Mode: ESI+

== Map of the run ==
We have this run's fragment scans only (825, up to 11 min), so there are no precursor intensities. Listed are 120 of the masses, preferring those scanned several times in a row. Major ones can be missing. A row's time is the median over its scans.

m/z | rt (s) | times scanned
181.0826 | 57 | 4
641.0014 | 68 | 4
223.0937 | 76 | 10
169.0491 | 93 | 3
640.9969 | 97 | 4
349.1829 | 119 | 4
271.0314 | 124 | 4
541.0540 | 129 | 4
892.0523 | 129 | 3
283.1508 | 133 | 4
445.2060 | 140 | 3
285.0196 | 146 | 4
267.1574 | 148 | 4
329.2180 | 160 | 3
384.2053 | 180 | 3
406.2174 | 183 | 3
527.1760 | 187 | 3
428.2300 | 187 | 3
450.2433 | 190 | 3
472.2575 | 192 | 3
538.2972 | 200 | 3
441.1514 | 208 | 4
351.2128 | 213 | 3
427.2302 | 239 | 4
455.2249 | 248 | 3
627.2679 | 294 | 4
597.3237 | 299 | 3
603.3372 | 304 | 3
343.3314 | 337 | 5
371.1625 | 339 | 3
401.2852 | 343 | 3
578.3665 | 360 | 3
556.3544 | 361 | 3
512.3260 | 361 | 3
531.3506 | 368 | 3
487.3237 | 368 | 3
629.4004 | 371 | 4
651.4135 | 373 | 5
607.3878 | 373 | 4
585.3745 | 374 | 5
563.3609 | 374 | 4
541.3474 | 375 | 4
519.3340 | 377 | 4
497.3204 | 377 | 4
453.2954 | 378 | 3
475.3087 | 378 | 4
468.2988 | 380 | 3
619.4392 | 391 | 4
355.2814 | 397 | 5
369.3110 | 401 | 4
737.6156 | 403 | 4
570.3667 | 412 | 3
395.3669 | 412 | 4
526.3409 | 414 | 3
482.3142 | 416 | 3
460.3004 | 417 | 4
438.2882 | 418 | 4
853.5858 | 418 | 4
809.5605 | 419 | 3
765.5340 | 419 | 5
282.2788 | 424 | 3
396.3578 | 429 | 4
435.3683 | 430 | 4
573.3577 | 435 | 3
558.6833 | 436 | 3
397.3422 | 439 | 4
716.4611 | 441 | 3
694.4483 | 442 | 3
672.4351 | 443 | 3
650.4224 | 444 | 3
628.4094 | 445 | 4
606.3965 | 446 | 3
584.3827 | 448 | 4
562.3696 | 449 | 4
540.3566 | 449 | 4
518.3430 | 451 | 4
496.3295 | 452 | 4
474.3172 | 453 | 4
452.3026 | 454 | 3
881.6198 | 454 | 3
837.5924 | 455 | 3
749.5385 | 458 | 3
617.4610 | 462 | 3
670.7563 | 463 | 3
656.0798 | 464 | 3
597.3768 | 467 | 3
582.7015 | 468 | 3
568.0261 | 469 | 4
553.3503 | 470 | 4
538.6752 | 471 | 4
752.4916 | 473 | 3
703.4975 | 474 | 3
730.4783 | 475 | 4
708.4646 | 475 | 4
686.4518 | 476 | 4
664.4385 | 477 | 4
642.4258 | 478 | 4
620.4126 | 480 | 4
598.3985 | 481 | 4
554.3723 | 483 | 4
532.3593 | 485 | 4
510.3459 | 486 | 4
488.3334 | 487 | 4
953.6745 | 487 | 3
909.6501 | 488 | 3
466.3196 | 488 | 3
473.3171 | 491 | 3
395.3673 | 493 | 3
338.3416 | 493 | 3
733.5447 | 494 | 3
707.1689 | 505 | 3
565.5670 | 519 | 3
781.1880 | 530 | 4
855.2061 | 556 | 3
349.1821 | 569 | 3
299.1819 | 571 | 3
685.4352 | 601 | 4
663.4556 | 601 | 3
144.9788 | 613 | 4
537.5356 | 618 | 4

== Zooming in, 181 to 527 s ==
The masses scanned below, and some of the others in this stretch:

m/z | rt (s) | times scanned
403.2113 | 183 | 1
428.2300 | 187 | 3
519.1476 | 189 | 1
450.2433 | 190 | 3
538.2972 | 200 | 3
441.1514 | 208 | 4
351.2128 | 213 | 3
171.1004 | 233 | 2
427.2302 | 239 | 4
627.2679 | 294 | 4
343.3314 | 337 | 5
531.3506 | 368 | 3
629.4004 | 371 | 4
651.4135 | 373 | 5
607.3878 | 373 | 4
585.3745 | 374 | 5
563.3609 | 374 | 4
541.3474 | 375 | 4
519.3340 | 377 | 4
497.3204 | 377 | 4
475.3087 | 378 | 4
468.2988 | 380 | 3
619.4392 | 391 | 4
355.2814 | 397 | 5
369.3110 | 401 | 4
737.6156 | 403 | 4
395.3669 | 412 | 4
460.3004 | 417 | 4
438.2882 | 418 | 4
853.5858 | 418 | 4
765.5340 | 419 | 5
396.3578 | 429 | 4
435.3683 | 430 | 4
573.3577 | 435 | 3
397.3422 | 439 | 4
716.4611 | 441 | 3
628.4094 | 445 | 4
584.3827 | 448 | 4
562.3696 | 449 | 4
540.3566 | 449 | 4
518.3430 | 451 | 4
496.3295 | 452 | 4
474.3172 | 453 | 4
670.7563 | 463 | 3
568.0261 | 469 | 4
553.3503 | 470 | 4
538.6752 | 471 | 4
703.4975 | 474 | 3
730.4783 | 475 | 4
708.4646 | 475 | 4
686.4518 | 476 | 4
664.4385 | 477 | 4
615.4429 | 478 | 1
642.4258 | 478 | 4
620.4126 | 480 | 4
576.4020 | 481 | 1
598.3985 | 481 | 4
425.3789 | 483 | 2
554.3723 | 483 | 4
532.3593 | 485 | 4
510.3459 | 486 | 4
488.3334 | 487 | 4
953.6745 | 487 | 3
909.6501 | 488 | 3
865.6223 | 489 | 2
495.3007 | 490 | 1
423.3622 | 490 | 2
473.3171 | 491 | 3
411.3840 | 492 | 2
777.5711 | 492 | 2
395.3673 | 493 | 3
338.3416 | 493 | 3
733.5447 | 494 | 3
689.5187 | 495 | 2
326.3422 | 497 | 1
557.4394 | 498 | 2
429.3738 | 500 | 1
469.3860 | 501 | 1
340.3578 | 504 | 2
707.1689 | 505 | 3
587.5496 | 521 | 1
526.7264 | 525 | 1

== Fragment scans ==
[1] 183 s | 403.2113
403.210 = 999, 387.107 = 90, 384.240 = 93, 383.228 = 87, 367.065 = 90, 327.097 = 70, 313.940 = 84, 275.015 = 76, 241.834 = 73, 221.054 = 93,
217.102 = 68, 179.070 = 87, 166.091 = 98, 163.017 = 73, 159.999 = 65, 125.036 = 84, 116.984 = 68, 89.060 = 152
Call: Best ion formula, uncertain: C23H31O6+.

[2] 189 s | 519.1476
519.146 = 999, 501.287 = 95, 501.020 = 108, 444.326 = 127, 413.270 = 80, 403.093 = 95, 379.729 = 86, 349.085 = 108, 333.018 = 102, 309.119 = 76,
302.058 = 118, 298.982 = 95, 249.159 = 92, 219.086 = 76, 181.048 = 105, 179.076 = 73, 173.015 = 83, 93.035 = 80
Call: Composition C23H28NaO12+; not identified further. This ion alone may not settle the call.

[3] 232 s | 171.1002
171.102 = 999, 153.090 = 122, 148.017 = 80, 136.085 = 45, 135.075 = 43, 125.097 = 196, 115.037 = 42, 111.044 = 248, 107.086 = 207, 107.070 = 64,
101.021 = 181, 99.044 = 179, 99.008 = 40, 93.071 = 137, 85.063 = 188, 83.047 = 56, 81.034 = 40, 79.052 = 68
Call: Losses from the precursor: H2O to 153.090, C4H8 to 115.037. By mass alone: 111.044 C6H7O2+, 107.086 C8H11+, 107.070 C4H11O3+, 99.044 C5H7O2+, 81.034 C5H5O+. No confident formula. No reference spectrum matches.

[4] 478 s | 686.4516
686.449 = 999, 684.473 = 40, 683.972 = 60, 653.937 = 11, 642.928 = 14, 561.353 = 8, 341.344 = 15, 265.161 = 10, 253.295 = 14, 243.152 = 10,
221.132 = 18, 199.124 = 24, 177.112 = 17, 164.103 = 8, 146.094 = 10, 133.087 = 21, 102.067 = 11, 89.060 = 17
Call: By mass alone: 89.060 C4H9O2+. Commonly read as 89.060 (polyethylene glycol unit), though other structures fit. No confident formula. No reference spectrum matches.

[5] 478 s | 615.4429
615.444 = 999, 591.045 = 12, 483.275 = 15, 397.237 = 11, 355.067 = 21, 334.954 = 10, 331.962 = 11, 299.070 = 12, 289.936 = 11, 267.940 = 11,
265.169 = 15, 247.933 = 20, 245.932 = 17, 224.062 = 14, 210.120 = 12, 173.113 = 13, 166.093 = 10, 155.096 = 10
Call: Best ion formula, uncertain: C32H64NaO9+. This ion alone may not settle the call.

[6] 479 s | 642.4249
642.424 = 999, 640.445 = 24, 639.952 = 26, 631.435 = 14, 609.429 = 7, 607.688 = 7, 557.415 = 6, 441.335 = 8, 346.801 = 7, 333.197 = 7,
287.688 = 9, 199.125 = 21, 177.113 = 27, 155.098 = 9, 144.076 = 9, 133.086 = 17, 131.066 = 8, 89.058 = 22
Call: By mass alone: 144.076 C5H10N3O2+, 133.086 C6H13O3+. Commonly read as 133.086 (polyethylene glycol unit), though other structures fit. No confident formula. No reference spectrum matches.

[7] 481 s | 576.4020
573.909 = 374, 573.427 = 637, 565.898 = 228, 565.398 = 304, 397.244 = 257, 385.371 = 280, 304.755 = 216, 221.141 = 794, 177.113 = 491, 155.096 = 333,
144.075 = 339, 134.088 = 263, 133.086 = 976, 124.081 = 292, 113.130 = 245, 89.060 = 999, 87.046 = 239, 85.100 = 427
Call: Best ion formula, uncertain: C30H59NO7P+.

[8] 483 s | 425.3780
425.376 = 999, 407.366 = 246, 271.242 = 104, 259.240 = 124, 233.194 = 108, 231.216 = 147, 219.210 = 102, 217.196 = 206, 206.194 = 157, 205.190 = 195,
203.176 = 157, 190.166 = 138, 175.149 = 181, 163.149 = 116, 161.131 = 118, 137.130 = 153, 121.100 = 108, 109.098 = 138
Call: Composition C30H49O+; not identified further.

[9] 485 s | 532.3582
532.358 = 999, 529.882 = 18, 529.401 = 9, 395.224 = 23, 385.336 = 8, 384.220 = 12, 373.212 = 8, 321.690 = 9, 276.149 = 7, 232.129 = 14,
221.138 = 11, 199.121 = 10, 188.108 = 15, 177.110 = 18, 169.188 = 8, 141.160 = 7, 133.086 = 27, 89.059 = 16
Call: By mass alone: 133.086 C6H13O3+, 89.059 C4H9O2+. Commonly read as 133.086 (polyethylene glycol unit), 89.059 (polyethylene glycol unit), though other structures fit. No confident formula. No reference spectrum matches.

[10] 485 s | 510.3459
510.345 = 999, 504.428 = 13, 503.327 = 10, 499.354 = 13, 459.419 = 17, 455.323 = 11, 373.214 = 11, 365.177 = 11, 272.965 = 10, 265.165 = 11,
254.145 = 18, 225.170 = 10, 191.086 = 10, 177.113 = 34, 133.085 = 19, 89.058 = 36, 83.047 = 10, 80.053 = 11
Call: Best ion formula, uncertain: C25H54NO5P2+. This scan alone may not settle the call.

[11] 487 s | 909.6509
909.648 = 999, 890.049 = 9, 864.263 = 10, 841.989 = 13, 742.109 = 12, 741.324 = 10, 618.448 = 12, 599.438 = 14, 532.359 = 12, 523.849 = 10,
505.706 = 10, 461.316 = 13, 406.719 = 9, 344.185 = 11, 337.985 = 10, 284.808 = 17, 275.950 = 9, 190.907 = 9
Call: Best ion formula, uncertain: C46H94NaO15+. This ion alone may not settle the call.

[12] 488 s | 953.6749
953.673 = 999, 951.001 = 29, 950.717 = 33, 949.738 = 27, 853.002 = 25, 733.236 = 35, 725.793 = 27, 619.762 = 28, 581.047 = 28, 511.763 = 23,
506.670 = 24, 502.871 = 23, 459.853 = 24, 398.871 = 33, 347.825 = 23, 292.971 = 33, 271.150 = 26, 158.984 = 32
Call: Composition C48H98NaO16+; not identified further. This ion alone may not settle the call.

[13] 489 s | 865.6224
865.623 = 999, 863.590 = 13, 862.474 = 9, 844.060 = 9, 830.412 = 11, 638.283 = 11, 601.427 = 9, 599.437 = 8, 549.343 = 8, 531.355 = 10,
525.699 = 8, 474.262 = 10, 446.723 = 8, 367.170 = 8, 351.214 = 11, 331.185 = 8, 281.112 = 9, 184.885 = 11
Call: Best ion formula, uncertain: C44H90NaO14+. This ion alone may not settle the call.

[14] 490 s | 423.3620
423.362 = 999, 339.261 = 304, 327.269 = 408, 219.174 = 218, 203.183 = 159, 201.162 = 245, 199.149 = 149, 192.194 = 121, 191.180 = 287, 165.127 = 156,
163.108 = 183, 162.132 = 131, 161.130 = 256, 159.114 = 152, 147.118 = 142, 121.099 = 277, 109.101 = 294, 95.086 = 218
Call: Composition C30H47O+; not identified further.

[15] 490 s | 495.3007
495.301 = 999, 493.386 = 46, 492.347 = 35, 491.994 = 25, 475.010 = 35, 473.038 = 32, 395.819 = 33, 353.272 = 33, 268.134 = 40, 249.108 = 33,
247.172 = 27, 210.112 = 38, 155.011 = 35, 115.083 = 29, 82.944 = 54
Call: Composition C29H45NaO3P+; not identified further. This ion alone may not settle the call.

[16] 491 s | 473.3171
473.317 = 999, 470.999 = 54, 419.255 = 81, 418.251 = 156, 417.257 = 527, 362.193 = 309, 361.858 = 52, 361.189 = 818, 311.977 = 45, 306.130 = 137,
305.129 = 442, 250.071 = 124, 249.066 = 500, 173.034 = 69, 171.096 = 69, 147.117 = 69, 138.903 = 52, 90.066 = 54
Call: Best ion formula, uncertain: C31H41N2O2+. This scan alone may not settle the call.

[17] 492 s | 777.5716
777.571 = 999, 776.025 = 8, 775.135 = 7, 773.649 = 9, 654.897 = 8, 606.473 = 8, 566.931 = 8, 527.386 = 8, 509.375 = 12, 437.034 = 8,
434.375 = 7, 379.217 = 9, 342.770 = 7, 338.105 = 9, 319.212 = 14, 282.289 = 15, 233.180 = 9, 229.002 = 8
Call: Best ion formula, uncertain: C40H82NaO12+. This ion alone may not settle the call.

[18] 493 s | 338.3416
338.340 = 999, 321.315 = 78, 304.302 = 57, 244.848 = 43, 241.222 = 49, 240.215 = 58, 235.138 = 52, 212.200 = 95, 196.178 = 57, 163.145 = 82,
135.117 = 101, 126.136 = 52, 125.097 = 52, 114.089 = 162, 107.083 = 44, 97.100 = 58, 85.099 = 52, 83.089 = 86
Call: Best ion formula, uncertain: C22H44NO+.

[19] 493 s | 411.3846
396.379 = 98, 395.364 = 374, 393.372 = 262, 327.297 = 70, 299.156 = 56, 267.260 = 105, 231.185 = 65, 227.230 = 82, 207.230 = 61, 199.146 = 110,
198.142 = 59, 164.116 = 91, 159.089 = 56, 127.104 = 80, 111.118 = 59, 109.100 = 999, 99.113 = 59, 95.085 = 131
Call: Composition C26H51O3+; not identified further. This scan alone may not settle the call. Estimated probability 0.94.
Peaks:
- 393.372 = C26H49O2+ (H2O lost)
- 109.100 = C8H13+
- 95.085 = C7H11+

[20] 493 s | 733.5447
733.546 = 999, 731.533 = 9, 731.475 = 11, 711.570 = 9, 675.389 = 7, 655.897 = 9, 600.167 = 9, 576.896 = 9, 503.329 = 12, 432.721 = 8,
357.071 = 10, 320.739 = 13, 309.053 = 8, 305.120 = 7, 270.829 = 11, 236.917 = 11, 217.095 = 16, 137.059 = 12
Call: Best ion formula, uncertain: C38H78NaO11+. This ion alone may not settle the call.

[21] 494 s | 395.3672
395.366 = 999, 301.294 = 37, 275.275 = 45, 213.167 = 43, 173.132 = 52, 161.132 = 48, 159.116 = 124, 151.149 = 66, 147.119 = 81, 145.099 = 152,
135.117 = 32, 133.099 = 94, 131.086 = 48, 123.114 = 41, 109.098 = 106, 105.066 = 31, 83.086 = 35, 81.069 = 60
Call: Best ion formula, uncertain: C29H47+.

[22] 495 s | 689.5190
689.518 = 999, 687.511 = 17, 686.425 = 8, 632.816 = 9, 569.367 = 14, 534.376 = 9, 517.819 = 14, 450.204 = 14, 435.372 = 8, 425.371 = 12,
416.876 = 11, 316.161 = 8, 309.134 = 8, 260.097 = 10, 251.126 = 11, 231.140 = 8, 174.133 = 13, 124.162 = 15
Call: Composition C36H74NaO10+; not identified further. This ion alone may not settle the call.

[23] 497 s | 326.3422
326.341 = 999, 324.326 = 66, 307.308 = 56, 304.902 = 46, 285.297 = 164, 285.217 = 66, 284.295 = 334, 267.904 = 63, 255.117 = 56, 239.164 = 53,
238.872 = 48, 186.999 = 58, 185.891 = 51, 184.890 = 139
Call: Best ion formula, uncertain: C21H44NO+.

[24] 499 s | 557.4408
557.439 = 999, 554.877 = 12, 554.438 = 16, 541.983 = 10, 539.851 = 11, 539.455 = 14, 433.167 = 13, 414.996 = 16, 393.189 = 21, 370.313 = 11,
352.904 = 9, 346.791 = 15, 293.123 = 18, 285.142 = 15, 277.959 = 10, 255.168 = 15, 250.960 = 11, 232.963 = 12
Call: Best ion formula, uncertain: C30H62NaO7+. This ion alone may not settle the call.

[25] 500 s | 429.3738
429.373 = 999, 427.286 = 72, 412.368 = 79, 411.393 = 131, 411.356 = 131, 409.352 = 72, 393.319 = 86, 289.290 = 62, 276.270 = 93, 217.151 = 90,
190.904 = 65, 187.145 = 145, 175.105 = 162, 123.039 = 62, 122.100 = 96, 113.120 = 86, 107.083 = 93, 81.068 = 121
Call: Composition C29H49O2+; not identified further. This scan alone may not settle the call.

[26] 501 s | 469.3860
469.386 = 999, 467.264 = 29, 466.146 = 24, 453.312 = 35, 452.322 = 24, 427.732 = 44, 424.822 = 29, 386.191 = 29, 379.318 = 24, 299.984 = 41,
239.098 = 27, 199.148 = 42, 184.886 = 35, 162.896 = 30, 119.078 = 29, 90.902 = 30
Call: Best ion formula, uncertain: C26H54NaO5+. This ion alone may not settle the call.

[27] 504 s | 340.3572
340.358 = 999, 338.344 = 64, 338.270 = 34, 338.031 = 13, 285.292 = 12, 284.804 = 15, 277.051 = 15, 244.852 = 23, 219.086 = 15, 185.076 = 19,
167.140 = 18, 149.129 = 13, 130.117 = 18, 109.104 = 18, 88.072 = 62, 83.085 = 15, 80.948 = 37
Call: Best ion formula, uncertain: C22H46NO+. This scan alone may not settle the call.

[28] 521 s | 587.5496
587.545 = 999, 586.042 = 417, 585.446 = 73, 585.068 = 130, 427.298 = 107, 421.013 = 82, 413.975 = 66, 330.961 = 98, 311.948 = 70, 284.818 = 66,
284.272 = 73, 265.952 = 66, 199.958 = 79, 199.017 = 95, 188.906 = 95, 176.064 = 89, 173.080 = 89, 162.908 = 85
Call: Best ion formula, uncertain: C36H72N2NaO2+. This ion alone may not settle the call.

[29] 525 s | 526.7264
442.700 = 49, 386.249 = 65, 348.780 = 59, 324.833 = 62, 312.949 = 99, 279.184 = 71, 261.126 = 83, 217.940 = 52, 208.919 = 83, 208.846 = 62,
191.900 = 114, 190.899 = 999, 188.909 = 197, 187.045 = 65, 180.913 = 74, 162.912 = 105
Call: Likely inorganic or metal-containing ion. Estimated probability 0.65.

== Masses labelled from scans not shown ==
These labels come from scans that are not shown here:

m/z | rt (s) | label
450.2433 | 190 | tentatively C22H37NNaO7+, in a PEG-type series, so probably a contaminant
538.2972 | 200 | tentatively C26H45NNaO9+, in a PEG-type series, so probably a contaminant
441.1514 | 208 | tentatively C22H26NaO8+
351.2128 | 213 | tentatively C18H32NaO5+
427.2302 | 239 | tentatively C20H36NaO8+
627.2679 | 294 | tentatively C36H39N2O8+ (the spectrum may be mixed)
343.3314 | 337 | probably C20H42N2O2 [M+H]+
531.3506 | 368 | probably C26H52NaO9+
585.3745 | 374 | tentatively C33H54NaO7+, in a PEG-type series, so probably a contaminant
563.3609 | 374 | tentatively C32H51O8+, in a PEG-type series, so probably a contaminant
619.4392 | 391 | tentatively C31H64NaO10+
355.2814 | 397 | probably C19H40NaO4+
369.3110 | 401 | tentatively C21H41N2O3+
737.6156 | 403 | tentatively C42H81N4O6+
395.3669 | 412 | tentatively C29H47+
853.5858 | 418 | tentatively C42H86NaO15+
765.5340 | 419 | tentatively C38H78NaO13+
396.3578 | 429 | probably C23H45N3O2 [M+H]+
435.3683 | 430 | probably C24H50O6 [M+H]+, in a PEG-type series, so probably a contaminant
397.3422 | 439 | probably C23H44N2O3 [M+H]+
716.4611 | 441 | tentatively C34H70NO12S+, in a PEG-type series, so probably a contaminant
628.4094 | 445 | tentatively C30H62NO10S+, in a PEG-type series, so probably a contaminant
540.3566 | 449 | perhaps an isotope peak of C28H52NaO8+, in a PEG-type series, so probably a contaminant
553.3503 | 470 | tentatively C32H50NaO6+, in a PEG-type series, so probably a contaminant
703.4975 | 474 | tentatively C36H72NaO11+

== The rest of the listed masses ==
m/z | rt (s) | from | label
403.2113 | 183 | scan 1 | tentatively C23H31O6+
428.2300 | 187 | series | likely a PEG-type polymer or detergent, in a series with steps of C2H4O
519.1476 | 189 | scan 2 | probably C23H28NaO12+
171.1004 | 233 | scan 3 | no label
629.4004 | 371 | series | likely a PEG-type polymer or detergent, in a series with steps of C2H4O
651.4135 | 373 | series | likely a PEG-type polymer or detergent, in a series with steps of C2H4O
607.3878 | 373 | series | likely a PEG-type polymer or detergent, in a series with steps of C2H4O
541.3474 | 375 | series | likely a PEG-type polymer or detergent, in a series with steps of C2H4O
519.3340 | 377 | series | likely a PEG-type polymer or detergent, in a series with steps of C2H4O
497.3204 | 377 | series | likely a PEG-type polymer or detergent, in a series with steps of C2H4O
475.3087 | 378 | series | likely a PEG-type polymer or detergent, in a series with steps of C2H4O
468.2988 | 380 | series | likely a PEG-type polymer or detergent, in a series with steps of C2H4O
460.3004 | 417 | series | likely a PEG-type polymer or detergent, in a series with steps of C2H4O
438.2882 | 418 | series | likely a PEG-type polymer or detergent, in a series with steps of C2H4O
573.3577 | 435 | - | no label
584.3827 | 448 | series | likely a PEG-type polymer or detergent, in a series with steps of C2H4O
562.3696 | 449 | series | likely a PEG-type polymer or detergent, in a series with steps of C2H4O
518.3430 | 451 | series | likely a PEG-type polymer or detergent, in a series with steps of C2H4O
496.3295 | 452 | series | likely a PEG-type polymer or detergent, in a series with steps of C2H4O
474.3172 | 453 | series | likely a PEG-type polymer or detergent, in a series with steps of C2H4O
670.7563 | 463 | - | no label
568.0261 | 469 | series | likely a PEG-type polymer or detergent, in a series with steps of C2H4O
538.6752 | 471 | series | likely a PEG-type polymer or detergent, in a series with steps of C2H4O
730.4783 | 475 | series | likely a PEG-type polymer or detergent, in a series with steps of C2H4O
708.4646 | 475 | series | likely a PEG-type polymer or detergent, in a series with steps of C2H4O
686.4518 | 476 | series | likely a PEG-type polymer or detergent, in a series with steps of C2H4O
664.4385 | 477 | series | likely a PEG-type polymer or detergent, in a series with steps of C2H4O
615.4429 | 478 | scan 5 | tentatively C32H64NaO9+
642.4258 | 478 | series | likely a PEG-type polymer or detergent, in a series with steps of C2H4O
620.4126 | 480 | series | likely a PEG-type polymer or detergent, in a series with steps of C2H4O
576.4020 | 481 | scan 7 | tentatively C30H59NO7P+
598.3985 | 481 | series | likely a PEG-type polymer or detergent, in a series with steps of C2H4O
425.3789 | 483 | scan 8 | probably C30H49O+
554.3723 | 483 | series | likely a PEG-type polymer or detergent, in a series with steps of C2H4O
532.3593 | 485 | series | likely a PEG-type polymer or detergent, in a series with steps of C2H4O
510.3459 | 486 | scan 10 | tentatively C25H54NO5P2+, in a PEG-type series, so probably a contaminant
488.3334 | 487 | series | likely a PEG-type polymer or detergent, in a series with steps of C2H4O
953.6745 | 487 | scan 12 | probably C48H98NaO16+
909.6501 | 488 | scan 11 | tentatively C46H94NaO15+
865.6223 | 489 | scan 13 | tentatively C44H90NaO14+
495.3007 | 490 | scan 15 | probably C29H45NaO3P+
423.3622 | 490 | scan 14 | probably C30H47O+
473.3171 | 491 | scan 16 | tentatively C31H41N2O2+
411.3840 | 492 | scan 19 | probably C26H51O3+
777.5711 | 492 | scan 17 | tentatively C40H82NaO12+
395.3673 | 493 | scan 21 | tentatively C29H47+
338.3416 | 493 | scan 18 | tentatively C22H44NO+
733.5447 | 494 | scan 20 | tentatively C38H78NaO11+
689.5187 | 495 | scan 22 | probably C36H74NaO10+
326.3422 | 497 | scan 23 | tentatively C21H44NO+
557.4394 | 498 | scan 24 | tentatively C30H62NaO7+
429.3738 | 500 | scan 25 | probably C29H49O2+
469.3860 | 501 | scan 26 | tentatively C26H54NaO5+
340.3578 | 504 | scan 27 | tentatively C22H46NO+
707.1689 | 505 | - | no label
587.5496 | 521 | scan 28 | tentatively C36H72N2NaO2+
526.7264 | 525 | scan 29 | probably an inorganic or metal-containing ion